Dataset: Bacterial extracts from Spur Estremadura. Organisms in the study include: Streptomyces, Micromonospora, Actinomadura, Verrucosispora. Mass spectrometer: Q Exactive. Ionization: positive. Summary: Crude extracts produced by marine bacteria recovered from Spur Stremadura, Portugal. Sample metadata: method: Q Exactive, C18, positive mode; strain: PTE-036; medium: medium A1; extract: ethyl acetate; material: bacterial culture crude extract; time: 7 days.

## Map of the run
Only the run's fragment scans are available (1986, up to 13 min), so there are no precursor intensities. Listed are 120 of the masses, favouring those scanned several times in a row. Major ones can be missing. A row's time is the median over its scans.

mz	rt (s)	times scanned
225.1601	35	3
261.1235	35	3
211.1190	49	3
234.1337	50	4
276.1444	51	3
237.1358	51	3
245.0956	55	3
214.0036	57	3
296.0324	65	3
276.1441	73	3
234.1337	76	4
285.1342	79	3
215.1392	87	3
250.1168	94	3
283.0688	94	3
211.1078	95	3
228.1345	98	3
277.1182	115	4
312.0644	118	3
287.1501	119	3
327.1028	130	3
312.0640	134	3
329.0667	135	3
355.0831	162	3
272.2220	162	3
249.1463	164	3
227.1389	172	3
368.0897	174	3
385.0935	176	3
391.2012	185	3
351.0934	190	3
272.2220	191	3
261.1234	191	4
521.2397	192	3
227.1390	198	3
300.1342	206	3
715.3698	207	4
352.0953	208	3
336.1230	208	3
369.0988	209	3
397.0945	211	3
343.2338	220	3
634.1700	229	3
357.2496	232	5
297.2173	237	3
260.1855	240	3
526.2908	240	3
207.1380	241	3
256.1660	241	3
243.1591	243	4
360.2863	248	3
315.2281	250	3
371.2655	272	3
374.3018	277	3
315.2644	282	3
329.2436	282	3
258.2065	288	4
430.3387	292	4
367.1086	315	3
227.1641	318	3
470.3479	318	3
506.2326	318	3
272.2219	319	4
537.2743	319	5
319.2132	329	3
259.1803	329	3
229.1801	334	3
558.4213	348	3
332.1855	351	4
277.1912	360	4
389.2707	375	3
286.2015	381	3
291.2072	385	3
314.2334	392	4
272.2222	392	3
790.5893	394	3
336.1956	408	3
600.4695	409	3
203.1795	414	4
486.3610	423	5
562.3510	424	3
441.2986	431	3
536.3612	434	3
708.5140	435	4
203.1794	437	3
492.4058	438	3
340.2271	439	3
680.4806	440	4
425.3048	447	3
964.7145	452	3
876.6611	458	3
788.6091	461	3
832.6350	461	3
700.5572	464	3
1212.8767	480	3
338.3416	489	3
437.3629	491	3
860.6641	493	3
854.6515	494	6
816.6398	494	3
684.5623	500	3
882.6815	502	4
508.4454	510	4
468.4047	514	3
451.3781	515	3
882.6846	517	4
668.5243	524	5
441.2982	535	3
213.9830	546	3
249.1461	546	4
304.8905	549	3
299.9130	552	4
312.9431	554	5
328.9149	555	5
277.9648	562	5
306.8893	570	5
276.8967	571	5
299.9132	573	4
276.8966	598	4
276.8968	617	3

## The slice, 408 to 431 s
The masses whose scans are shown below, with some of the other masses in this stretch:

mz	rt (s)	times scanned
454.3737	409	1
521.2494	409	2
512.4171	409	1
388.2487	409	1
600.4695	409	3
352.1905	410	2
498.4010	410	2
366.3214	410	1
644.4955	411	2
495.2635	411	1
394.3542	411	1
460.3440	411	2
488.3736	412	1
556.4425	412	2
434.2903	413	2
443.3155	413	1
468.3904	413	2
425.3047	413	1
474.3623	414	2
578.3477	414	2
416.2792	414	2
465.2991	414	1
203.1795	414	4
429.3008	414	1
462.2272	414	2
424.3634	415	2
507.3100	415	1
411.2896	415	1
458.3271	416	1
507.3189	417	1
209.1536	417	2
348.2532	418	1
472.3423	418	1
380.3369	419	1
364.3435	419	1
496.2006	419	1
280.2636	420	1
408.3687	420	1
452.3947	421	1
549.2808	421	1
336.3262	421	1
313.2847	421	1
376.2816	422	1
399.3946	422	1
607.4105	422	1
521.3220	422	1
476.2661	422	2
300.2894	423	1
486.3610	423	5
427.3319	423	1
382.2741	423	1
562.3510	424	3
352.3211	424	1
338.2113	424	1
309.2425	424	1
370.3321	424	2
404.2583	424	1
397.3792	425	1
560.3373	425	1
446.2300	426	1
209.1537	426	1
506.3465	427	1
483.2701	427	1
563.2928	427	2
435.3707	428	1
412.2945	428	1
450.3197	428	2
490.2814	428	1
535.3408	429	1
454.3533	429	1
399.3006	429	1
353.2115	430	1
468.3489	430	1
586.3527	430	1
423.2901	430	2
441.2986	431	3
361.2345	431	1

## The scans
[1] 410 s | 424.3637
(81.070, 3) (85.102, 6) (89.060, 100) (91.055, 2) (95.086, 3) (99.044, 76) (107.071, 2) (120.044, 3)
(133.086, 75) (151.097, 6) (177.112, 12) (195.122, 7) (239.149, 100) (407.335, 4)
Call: Tentatively Laureth-5, CCCCCCCCCCCCOCCOCCOCCOCCOCCO or a related isomer (C22H46O6, [M+NH4]+).
Assigned peaks:
85.102 C6H13+
99.044 C5H7O2+
151.097 C6H15O4+
195.122 C8H19O5+
239.149 C10H23O6+

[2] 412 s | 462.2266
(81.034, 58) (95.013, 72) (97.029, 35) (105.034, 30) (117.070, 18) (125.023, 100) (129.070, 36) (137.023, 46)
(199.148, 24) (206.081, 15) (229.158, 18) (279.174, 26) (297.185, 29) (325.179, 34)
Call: Fragments with one fitting formula: 129.070 C10H9+, 125.023 C6H5O3+, 117.070 C9H9+, 97.029 C5H5O2+, 95.013 C5H3O2+, 81.034 C5H5O+. Ranked ion formulas (unconfirmed): C20H36N3O7S+ 0.36; C28H32NO5+ 0.28.

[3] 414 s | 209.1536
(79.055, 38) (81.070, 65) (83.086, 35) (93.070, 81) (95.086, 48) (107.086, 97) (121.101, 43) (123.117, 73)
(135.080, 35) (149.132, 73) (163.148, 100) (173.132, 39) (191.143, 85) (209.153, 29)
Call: Ion formula C13H21O2+; adduct and structure open.
Assigned peaks:
79.055 C6H7+
81.070 C6H9+
83.086 C6H11+
93.070 C7H9+
95.086 C7H11+
107.086 C8H11+
121.101 C9H13+
123.117 C9H15+
135.080 C9H11O+
149.132 C11H17+
163.148 C12H19+
173.132 C13H17+
191.143 C13H19O+
209.153 precursor

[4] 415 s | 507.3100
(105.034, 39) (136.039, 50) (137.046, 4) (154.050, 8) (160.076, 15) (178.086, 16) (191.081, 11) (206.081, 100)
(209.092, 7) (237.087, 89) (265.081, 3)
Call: Fragments with one fitting formula: 154.050 C7H8NO3+. Ranked ion formulas (unconfirmed): C24H47N2O7S+ 0.21.

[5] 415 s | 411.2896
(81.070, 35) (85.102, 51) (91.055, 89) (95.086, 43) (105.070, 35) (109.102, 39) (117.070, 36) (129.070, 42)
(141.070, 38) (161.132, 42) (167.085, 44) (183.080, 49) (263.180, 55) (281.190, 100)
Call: Ion formula C27H39O3+; adduct and structure open.
Assigned peaks:
81.070 C6H9+
85.102 C6H13+
91.055 C7H7+
95.086 C7H11+
105.070 C8H9+
109.102 C8H13+
117.070 C9H9+
129.070 C10H9+
141.070 C11H9+
161.132 C12H17+
167.085 C13H11+
183.080 C13H11O+
263.180 C20H23+
281.190 C20H25O+

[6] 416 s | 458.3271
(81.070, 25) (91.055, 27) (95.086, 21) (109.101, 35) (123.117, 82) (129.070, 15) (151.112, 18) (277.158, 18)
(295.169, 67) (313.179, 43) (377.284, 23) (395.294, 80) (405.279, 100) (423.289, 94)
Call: Tentative composition C28H44NO4+.
Assigned peaks:
81.070 C6H9+
91.055 C7H7+
95.086 C7H11+
109.101 C8H13+
123.117 C9H15+
129.070 C10H9+
151.112 C10H15O+
313.179 C20H25O3+
377.284 C27H37O+
395.294 C27H39O2+
405.279 C28H37O2+
423.289 C28H39O3+

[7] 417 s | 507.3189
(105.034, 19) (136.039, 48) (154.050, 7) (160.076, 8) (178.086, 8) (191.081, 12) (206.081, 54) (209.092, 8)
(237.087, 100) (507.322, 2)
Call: Fragments with one fitting formula: 154.050 C7H8NO3+. Ranked ion formulas (unconfirmed): C24H48N2O7P+ 0.10.

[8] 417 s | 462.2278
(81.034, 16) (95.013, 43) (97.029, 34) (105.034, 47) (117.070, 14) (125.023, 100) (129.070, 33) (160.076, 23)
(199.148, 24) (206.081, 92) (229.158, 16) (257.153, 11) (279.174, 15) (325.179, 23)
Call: Ranked ion formulas (unconfirmed): C28H32NO5+ 0.78. Under C28H32NO5+: assigned ions: 325.179 C21H25O3+, 279.174 C20H23O+, 257.153 C17H21O2+, 229.158 C16H21O+, 206.081 C11H12NO3+, 199.148 C15H19+, 160.076 C10H10NO+, 129.070 C10H9+, 125.023 C6H5O3+, 117.070 C9H9+, 105.034 C7H5O+, 97.029 C5H5O2+, 95.013 C5H3O2+, 81.034 C5H5O+.

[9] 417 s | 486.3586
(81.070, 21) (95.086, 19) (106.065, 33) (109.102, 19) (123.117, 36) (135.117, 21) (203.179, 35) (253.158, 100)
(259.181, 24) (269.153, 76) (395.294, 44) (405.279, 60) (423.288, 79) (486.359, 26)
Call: Ranked ion formulas (unconfirmed): C30H48NO4+ 0.64. Under C30H48NO4+: fragments: 423.288 C28H39O3+, 405.279 C28H37O2+, 395.294 C27H39O2+, 269.153 C18H21O2+, 253.158 C18H21O+, 203.179 C15H23+, 135.117 C10H15+, 123.117 C9H15+, 109.102 C8H13+, 106.065 C7H8N+, 95.086 C7H11+, 81.070 C6H9+.

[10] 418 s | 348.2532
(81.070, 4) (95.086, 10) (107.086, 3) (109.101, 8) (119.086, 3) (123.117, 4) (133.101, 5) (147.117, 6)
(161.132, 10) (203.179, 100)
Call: Ion formula C21H34NO3+; adduct and structure open.
Assigned peaks:
95.086 C7H11+
109.101 C8H13+
133.101 C10H13+
147.117 C11H15+
161.132 C12H17+
203.179 C15H23+

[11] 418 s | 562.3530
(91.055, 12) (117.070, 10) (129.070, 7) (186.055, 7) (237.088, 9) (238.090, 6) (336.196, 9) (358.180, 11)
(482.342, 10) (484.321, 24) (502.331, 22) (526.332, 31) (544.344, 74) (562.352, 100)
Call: Formula only (level 4): ion C35H48NO5+; adduct uncertain.
Assigned peaks:
91.055 C7H7+
117.070 C9H9+
129.070 C10H9+
186.055 C11H8NO2+
336.196 C22H26NO2+
358.180 C24H24NO2+
482.342 C34H44NO+
484.321 C33H42NO2+
502.331 C33H44NO3+
526.332 C35H44NO3+
544.344 C35H46NO4+
562.352 precursor

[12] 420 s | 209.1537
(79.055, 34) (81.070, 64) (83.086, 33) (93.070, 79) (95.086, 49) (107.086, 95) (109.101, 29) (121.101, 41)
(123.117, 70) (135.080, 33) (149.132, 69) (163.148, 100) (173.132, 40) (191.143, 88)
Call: Ion formula C13H21O2+; adduct and structure open.
Assigned peaks:
79.055 C6H7+
81.070 C6H9+
83.086 C6H11+
93.070 C7H9+
95.086 C7H11+
107.086 C8H11+
109.101 C8H13+
121.101 C9H13+
123.117 C9H15+
135.080 C9H11O+
149.132 C11H17+
163.148 C12H19+
173.132 C13H17+
191.143 C13H19O+

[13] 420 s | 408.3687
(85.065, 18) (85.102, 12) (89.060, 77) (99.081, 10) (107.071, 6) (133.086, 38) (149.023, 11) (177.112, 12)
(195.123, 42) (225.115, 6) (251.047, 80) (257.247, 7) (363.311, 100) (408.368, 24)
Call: C22H50NO5+; most likely C22H46O5 as [M+NH4]+. No structure assigned.
Assigned peaks:
85.065 C5H9O+
85.102 C6H13+
99.081 C6H11O+
107.071 C4H11O3+
195.123 C8H19O5+
363.311 C20H43O5+
408.368 precursor
Candidates for C22H46O5 [M+NH4]+, with the chance of each:
2-[2-[2-(2-tetradecoxyethoxy)ethoxy]ethoxy]ethanol, CCCCCCCCCCCCCCOCCOCCOCCOCCO (29%)
not listed (71%)

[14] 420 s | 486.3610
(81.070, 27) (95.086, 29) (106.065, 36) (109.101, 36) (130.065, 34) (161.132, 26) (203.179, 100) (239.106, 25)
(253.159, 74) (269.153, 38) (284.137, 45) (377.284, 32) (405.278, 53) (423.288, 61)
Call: Fragments with one fitting formula: 161.132 C12H17+, 130.065 C9H8N+, 109.101 C8H13+, 106.065 C7H8N+, 95.086 C7H11+, 81.070 C6H9+. Commonly read as 130.065 (indole methylene), though other structures fit.

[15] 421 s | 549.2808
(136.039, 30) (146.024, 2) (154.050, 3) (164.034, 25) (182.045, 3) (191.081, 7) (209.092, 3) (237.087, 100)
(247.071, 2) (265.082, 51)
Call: [M+H]+, C28H40N2O9, c1cc(NC=O)c(O)c(C(=O)NC2C(=O)OC(C)C(OC(=O)CC(C)C)C(CCCCCC)C(=O)OC2C)c1, Antimycin A [level 2].
Assigned peaks:
136.039 C7H6NO2+ from *c1cccc(NC=O)c1O
154.050 C7H8NO3+
164.034 C8H6NO3+ from *C(=O)c1cccc(NC=O)c1O
182.045 C8H8NO4+
191.081 C10H11N2O2+
209.092 C10H13N2O3+
237.087 C11H13N2O4+
247.071 C12H11N2O4+
265.082 C12H13N2O5+

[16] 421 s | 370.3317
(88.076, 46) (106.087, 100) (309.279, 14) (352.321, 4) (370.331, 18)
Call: Likely the lipid FA 18:1 amide of diethanolamine (C22H43NO3, [M+H]+).
Assigned peaks:
88.076 C4H10NO+
106.087 C4H12NO2+
309.279 C20H37O2+
370.331 precursor

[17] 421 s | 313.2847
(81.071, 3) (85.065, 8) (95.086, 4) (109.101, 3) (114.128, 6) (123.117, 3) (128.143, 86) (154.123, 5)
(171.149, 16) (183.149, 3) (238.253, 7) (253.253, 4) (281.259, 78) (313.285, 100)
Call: C18H37N2O2+; most likely C18H36N2O2 as [M+H]+. No structure assigned.
Assigned peaks:
81.071 C6H9+
85.065 C5H9O+
95.086 C7H11+
114.128 C7H16N+
128.143 C8H18N+
154.123 C9H16NO+
171.149 C9H19N2O+
238.253 C16H32N+
253.253 C17H33O+
281.259 C17H33N2O+
313.285 precursor

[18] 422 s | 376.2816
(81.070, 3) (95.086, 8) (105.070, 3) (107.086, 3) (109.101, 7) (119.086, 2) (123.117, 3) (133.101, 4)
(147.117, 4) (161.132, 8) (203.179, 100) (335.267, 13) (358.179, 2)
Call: Tentative composition C21H39NNaO3+. This ion alone may not settle the call.
Assigned peaks:
95.086 C7H11+
109.101 C8H13+
147.117 C11H15+
161.132 C12H17+
203.179 C15H23+

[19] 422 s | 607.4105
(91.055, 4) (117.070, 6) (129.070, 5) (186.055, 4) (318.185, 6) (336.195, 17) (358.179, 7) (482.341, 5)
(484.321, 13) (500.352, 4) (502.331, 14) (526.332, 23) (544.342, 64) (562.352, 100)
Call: Tentative composition C37H55N2O5+.
Assigned peaks:
117.070 C9H9+
129.070 C10H9+
318.185 C22H24NO+
336.195 C22H26NO2+
482.341 C34H44NO+
502.331 C33H44NO3+
526.332 C35H44NO3+
544.342 C35H46NO4+
562.352 C35H48NO5+

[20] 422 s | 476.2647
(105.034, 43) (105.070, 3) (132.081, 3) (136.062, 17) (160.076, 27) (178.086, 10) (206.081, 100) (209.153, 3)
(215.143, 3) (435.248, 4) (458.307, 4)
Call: Tentatively Neoantimycin B, CCCCCCC1C(=O)OC(C)C(NC(=O)c2ccccc2)C(=O)OC(C)C1OC(=O)C(C)C or a related isomer (C26H37NO7, [M+H]+).
Assigned peaks:
105.034 C7H5O+
160.076 C10H10NO+
178.086 C10H12NO2+
206.081 C11H12NO3+
Candidates for C26H37NO7 [M+H]+, with the chance of each:
Neoantimycin B, CCCCCCC1C(=O)OC(C)C(NC(=O)c2ccccc2)C(=O)OC(C)C1OC(=O)C(C)C (39%)
not listed (61%)

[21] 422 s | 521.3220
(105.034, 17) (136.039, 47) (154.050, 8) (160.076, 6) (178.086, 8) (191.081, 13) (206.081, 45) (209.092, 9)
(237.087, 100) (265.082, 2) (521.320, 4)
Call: Ion formula C28H45N2O7+; adduct and structure open. A better scan would help confirm this.
Assigned peaks:
105.034 C7H5O+
136.039 C7H6NO2+
154.050 C7H8NO3+
160.076 C10H10NO+
178.086 C10H12NO2+
191.081 C10H11N2O2+
206.081 C11H12NO3+
209.092 C10H13N2O3+
237.087 C11H13N2O4+
521.320 precursor

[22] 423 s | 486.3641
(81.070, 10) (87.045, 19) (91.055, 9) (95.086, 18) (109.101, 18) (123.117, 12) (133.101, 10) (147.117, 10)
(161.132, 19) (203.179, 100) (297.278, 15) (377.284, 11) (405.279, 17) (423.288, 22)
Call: Tentative composition C23H52NO9+. The call may need more than this one scan.
Assigned peaks:
81.070 C6H9+
87.045 C4H7O2+
91.055 C7H7+
95.086 C7H11+
109.101 C8H13+
123.117 C9H15+
133.101 C10H13+
147.117 C11H15+
161.132 C12H17+
203.179 C15H23+

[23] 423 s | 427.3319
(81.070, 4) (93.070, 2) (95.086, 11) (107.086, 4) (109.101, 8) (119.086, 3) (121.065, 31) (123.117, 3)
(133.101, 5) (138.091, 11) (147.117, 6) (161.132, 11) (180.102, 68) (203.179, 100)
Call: Tentative composition C27H43N2O2+.
Assigned peaks:
81.070 C6H9+
95.086 C7H11+
109.101 C8H13+
121.065 C8H9O+
133.101 C10H13+
138.091 C8H12NO+
147.117 C11H15+
161.132 C12H17+
180.102 C10H14NO2+
203.179 C15H23+

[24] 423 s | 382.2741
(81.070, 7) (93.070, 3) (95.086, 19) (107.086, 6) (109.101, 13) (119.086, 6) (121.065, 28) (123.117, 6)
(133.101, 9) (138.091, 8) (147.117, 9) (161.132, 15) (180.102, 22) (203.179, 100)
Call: Ion formula C25H36NO2+; adduct and structure open.
Assigned peaks:
81.070 C6H9+
95.086 C7H11+
107.086 C8H11+
109.101 C8H13+
119.086 C9H11+
121.065 C8H9O+
123.117 C9H15+
133.101 C10H13+
138.091 C8H12NO+
147.117 C11H15+
161.132 C12H17+
180.102 C10H14NO2+
203.179 C15H23+

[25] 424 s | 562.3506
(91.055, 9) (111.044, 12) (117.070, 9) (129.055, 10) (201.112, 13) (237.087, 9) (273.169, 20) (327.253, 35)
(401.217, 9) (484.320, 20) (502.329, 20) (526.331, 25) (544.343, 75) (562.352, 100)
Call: Losses from the precursor: 2 H2O to 526.331, C2H4O2 to 502.329. Fragments with one fitting formula: 129.055 C6H9O3+, 117.070 C9H9+, 111.044 C6H7O2+, 91.055 C7H7+.

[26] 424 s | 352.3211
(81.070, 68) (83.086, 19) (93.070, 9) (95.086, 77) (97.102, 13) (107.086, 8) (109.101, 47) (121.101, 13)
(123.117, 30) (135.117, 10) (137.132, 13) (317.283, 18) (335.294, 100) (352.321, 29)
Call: Ion formula C22H42NO2+; adduct and structure open.
Assigned peaks:
81.070 C6H9+
83.086 C6H11+
93.070 C7H9+
95.086 C7H11+
97.102 C7H13+
107.086 C8H11+
109.101 C8H13+
121.101 C9H13+
123.117 C9H15+
135.117 C10H15+
137.132 C10H17+
317.283 C22H37O+
335.294 C22H39O2+
352.321 precursor

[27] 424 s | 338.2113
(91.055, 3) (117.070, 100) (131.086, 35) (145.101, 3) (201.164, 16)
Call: Ion formula C22H28NO2+; adduct and structure open.
Assigned peaks:
117.070 C9H9+
131.086 C10H11+
201.164 C15H21+

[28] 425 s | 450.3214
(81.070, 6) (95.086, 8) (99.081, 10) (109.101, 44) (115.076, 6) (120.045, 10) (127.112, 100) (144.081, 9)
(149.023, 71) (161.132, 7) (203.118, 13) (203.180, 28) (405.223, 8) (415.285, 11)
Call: Ion formula C26H44NO5+; adduct and structure open.
Assigned peaks:
81.070 C6H9+
95.086 C7H11+
99.081 C6H11O+
109.101 C8H13+
115.076 C6H11O2+
127.112 C8H15O+
149.023 C8H5O3+
161.132 C12H17+
203.180 C15H23+
415.285 C26H39O4+

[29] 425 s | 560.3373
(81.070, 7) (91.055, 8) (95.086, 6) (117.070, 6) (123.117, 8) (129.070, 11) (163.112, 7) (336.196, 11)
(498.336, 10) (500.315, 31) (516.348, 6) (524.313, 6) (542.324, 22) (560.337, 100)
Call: Losses from the precursor: CO2 to 516.348, C2H4O2 to 500.315. Fragments with one fitting formula: 163.112 C11H15O+, 129.070 C10H9+, 123.117 C9H15+, 117.070 C9H9+, 95.086 C7H11+, 91.055 C7H7+, 81.070 C6H9+. Commonly read as 91.055 (benzyl or tropylium), though other structures fit.

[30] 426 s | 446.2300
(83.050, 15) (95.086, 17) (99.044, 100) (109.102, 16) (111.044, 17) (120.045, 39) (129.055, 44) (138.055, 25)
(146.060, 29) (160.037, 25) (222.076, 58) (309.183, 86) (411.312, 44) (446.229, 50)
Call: Ranked ion formulas (unconfirmed): C21H37NO7P+ 0.53. The first would be C21H36NO7P as [M+H]+. Under C21H37NO7P+: fragment formulas: 309.183 C14H30O5P+, 222.076 C11H12NO4+, 160.037 C2H11NO5P+, 146.060 C9H8NO+, 138.055 C7H8NO2+, 129.055 C6H9O3+, 120.045 C7H6NO+, 111.044 C6H7O2+, 109.102 C8H13+, 99.044 C5H7O2+, 95.086 C7H11+, 83.050 C5H7O+.

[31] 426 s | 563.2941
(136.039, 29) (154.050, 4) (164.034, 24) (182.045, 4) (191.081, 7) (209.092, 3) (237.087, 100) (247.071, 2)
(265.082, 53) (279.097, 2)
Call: Tentatively CCCCCCCC1C(=O)OC(C)C(NC(=O)c2cccc(NC=O)c2O)C(=O)OC(C)C1OC(=O)CC(C)C or a related isomer (C29H42N2O9, [M+H]+).
Assigned peaks:
136.039 C7H6NO2+
154.050 C7H8NO3+
164.034 C8H6NO3+
182.045 C8H8NO4+
191.081 C10H11N2O2+
237.087 C11H13N2O4+
265.082 C12H13N2O5+
Candidates for C29H42N2O9 [M+H]+, with the chance of each:
CCCCCCCC1C(=O)OC(C)C(NC(=O)c2cccc(NC=O)c2O)C(=O)OC(C)C1OC(=O)CC(C)C (19%)
not listed (81%)

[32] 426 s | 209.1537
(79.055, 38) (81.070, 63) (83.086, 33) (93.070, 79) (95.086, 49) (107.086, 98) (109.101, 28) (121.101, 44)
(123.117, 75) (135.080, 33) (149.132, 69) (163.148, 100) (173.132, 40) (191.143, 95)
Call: Ion formula C13H21O2+; adduct and structure open.
Assigned peaks:
79.055 C6H7+
81.070 C6H9+
83.086 C6H11+
93.070 C7H9+
95.086 C7H11+
107.086 C8H11+
109.101 C8H13+
121.101 C9H13+
123.117 C9H15+
135.080 C9H11O+
149.132 C11H17+
163.148 C12H19+
173.132 C13H17+
191.143 C13H19O+

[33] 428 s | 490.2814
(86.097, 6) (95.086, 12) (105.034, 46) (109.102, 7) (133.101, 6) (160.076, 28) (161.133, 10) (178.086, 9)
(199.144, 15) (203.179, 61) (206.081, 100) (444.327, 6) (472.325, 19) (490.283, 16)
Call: Tentative composition C27H40NO7+. A better scan would help confirm this.
Assigned peaks:
86.097 C5H12N+
95.086 C7H11+
105.034 C7H5O+
109.102 C8H13+
133.101 C10H13+
160.076 C10H10NO+
161.133 C12H17+
178.086 C10H12NO2+
203.179 C15H23+
206.081 C11H12NO3+
490.283 precursor
Candidates for C27H39NO7 [M+H]+, with the chance of each:
Neoantimycin A, CCCCCCC1C(=O)OC(C)C(NC(=O)c2ccccc2)C(=O)OC(C)C1OC(=O)C(C)CC (17%)
CCCCCCC1C(=O)OC(C)C(NC(=O)c2ccccc2)C(=O)OCC(C)C1OC(=O)C(C)C (10%)
not listed (73%)

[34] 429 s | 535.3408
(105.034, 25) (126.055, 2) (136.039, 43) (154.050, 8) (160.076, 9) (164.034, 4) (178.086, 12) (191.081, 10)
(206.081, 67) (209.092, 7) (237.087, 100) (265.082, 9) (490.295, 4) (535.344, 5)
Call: C29H47N2O7+; most likely C29H46N2O7 as [M+H]+. No structure assigned.
Assigned peaks:
105.034 C7H5O+
136.039 C7H6NO2+
154.050 C7H8NO3+
160.076 C10H10NO+
178.086 C10H12NO2+
191.081 C10H11N2O2+
206.081 C11H12NO3+
209.092 C10H13N2O3+
237.087 C11H13N2O4+
265.082 C12H13N2O5+
535.344 precursor

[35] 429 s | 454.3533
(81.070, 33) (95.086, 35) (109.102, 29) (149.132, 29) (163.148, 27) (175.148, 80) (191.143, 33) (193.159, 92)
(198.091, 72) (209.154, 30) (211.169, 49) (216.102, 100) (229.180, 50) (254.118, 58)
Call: Tentative composition C26H48NO5+.
Assigned peaks:
81.070 C6H9+
95.086 C7H11+
109.102 C8H13+
149.132 C11H17+
163.148 C12H19+
175.148 C13H19+
191.143 C13H19O+
193.159 C13H21O+
198.091 C13H12NO+
209.154 C13H21O2+
211.169 C13H23O2+
216.102 C13H14NO2+
229.180 C13H25O3+

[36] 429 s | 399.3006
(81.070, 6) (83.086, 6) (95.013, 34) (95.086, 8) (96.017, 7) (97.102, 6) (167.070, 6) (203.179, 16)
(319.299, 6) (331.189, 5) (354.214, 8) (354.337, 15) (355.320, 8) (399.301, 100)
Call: Tentative composition C25H39N2O2+.
Assigned peaks:
81.070 C6H9+
83.086 C6H11+
95.013 C5H3O2+
95.086 C7H11+
97.102 C7H13+
203.179 C15H23+
399.301 precursor
Candidates for C25H38N2O2 [M+H]+, with the chance of each:
CC1(O)CCC2(C)C(CCC3C2CCC2(C)C(C(=O)Cn4cccn4)CCC32)C1 (7%)
Cc1cnn(CC(=O)C2CCC3C4CCC5CC(C)(O)CCC5C4CCC23C)c1 (6%)
C=C(Cn1cccn1)C1CCOC2C3CCC4CC(C)(O)CCC4C3CCC12C (4%)
C=C(Cn1cccn1)C1OCCC2C3CCC4CC(C)(O)CCC4C3CCC12C (3%)
not listed (80%)

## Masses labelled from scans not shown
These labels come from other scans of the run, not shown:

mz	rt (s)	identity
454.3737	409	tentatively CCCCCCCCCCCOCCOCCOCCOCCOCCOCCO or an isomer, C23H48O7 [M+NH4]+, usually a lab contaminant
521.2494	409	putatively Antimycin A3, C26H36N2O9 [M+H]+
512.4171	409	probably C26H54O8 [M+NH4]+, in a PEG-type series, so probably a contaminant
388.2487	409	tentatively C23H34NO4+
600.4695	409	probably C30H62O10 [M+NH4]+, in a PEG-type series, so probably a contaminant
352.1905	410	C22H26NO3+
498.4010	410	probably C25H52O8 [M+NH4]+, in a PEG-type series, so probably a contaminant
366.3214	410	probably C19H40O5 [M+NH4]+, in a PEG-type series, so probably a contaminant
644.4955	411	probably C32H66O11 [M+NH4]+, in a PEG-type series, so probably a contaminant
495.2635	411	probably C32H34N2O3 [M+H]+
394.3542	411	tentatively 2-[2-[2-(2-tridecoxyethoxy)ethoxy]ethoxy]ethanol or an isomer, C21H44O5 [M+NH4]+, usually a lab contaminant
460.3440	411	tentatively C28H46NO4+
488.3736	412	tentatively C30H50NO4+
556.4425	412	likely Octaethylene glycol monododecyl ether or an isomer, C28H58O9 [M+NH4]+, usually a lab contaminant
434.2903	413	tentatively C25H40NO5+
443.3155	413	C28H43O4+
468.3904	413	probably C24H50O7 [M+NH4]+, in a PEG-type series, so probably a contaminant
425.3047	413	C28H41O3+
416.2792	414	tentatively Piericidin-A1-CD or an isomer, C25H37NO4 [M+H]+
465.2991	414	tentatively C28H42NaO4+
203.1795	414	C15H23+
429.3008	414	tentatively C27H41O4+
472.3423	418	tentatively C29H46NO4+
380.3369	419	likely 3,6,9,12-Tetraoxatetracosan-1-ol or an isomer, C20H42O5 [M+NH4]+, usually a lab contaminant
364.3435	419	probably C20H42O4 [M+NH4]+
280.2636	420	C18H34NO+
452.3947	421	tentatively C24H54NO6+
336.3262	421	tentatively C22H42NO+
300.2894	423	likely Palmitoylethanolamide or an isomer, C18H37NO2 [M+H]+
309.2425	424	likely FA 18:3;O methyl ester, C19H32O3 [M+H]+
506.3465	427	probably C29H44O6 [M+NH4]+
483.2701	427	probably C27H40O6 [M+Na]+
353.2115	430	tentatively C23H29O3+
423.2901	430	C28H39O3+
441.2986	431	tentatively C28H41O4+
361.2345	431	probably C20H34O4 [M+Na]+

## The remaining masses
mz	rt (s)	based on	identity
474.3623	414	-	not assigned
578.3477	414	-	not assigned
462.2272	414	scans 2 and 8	not assigned
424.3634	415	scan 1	tentatively Laureth-5 or an isomer, C22H46O6 [M+NH4]+, usually a lab contaminant
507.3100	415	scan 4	not assigned
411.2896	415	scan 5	C27H39O3+
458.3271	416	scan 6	tentatively C28H44NO4+
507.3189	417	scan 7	not assigned
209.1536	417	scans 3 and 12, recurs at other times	C13H21O2+ (perhaps background, or a peak's tail)
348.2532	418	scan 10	C21H34NO3+
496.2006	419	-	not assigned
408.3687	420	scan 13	probably C22H46O5 [M+NH4]+
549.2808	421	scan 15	putatively Antimycin A, C28H40N2O9 [M+H]+
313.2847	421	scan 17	probably C18H36N2O2 [M+H]+
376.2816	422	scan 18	tentatively C21H39NNaO3+
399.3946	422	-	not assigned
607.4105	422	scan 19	tentatively C37H55N2O5+
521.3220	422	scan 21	probably C28H45N2O7+
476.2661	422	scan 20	tentatively Neoantimycin B or an isomer, C26H37NO7 [M+H]+
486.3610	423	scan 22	tentatively C23H52NO9+
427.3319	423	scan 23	tentatively C27H43N2O2+
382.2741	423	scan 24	C25H36NO2+
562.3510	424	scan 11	C35H48NO5+
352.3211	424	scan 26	C22H42NO2+
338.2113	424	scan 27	C22H28NO2+
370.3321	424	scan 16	likely FA 18:1 amide of diethanolamine, C22H43NO3 [M+H]+, usually a lab contaminant
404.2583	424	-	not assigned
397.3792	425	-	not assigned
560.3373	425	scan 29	not assigned
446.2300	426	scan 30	not assigned
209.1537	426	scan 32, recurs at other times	C13H21O2+ (perhaps background, or a peak's tail)
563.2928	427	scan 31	tentatively CCCCCCCC1C(=O)OC(C)C(NC(=O)c2cccc(NC=O)c2O)C(=O)OC(C)C1OC(=O)CC(C)C or an isomer, C29H42N2O9 [M+H]+
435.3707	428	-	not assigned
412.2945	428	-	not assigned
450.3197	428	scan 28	C26H44NO5+
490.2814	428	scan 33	tentatively C27H40NO7+
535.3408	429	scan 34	probably C29H46N2O7 [M+H]+
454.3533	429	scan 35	tentatively C26H48NO5+
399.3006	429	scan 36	tentatively C25H39N2O2+
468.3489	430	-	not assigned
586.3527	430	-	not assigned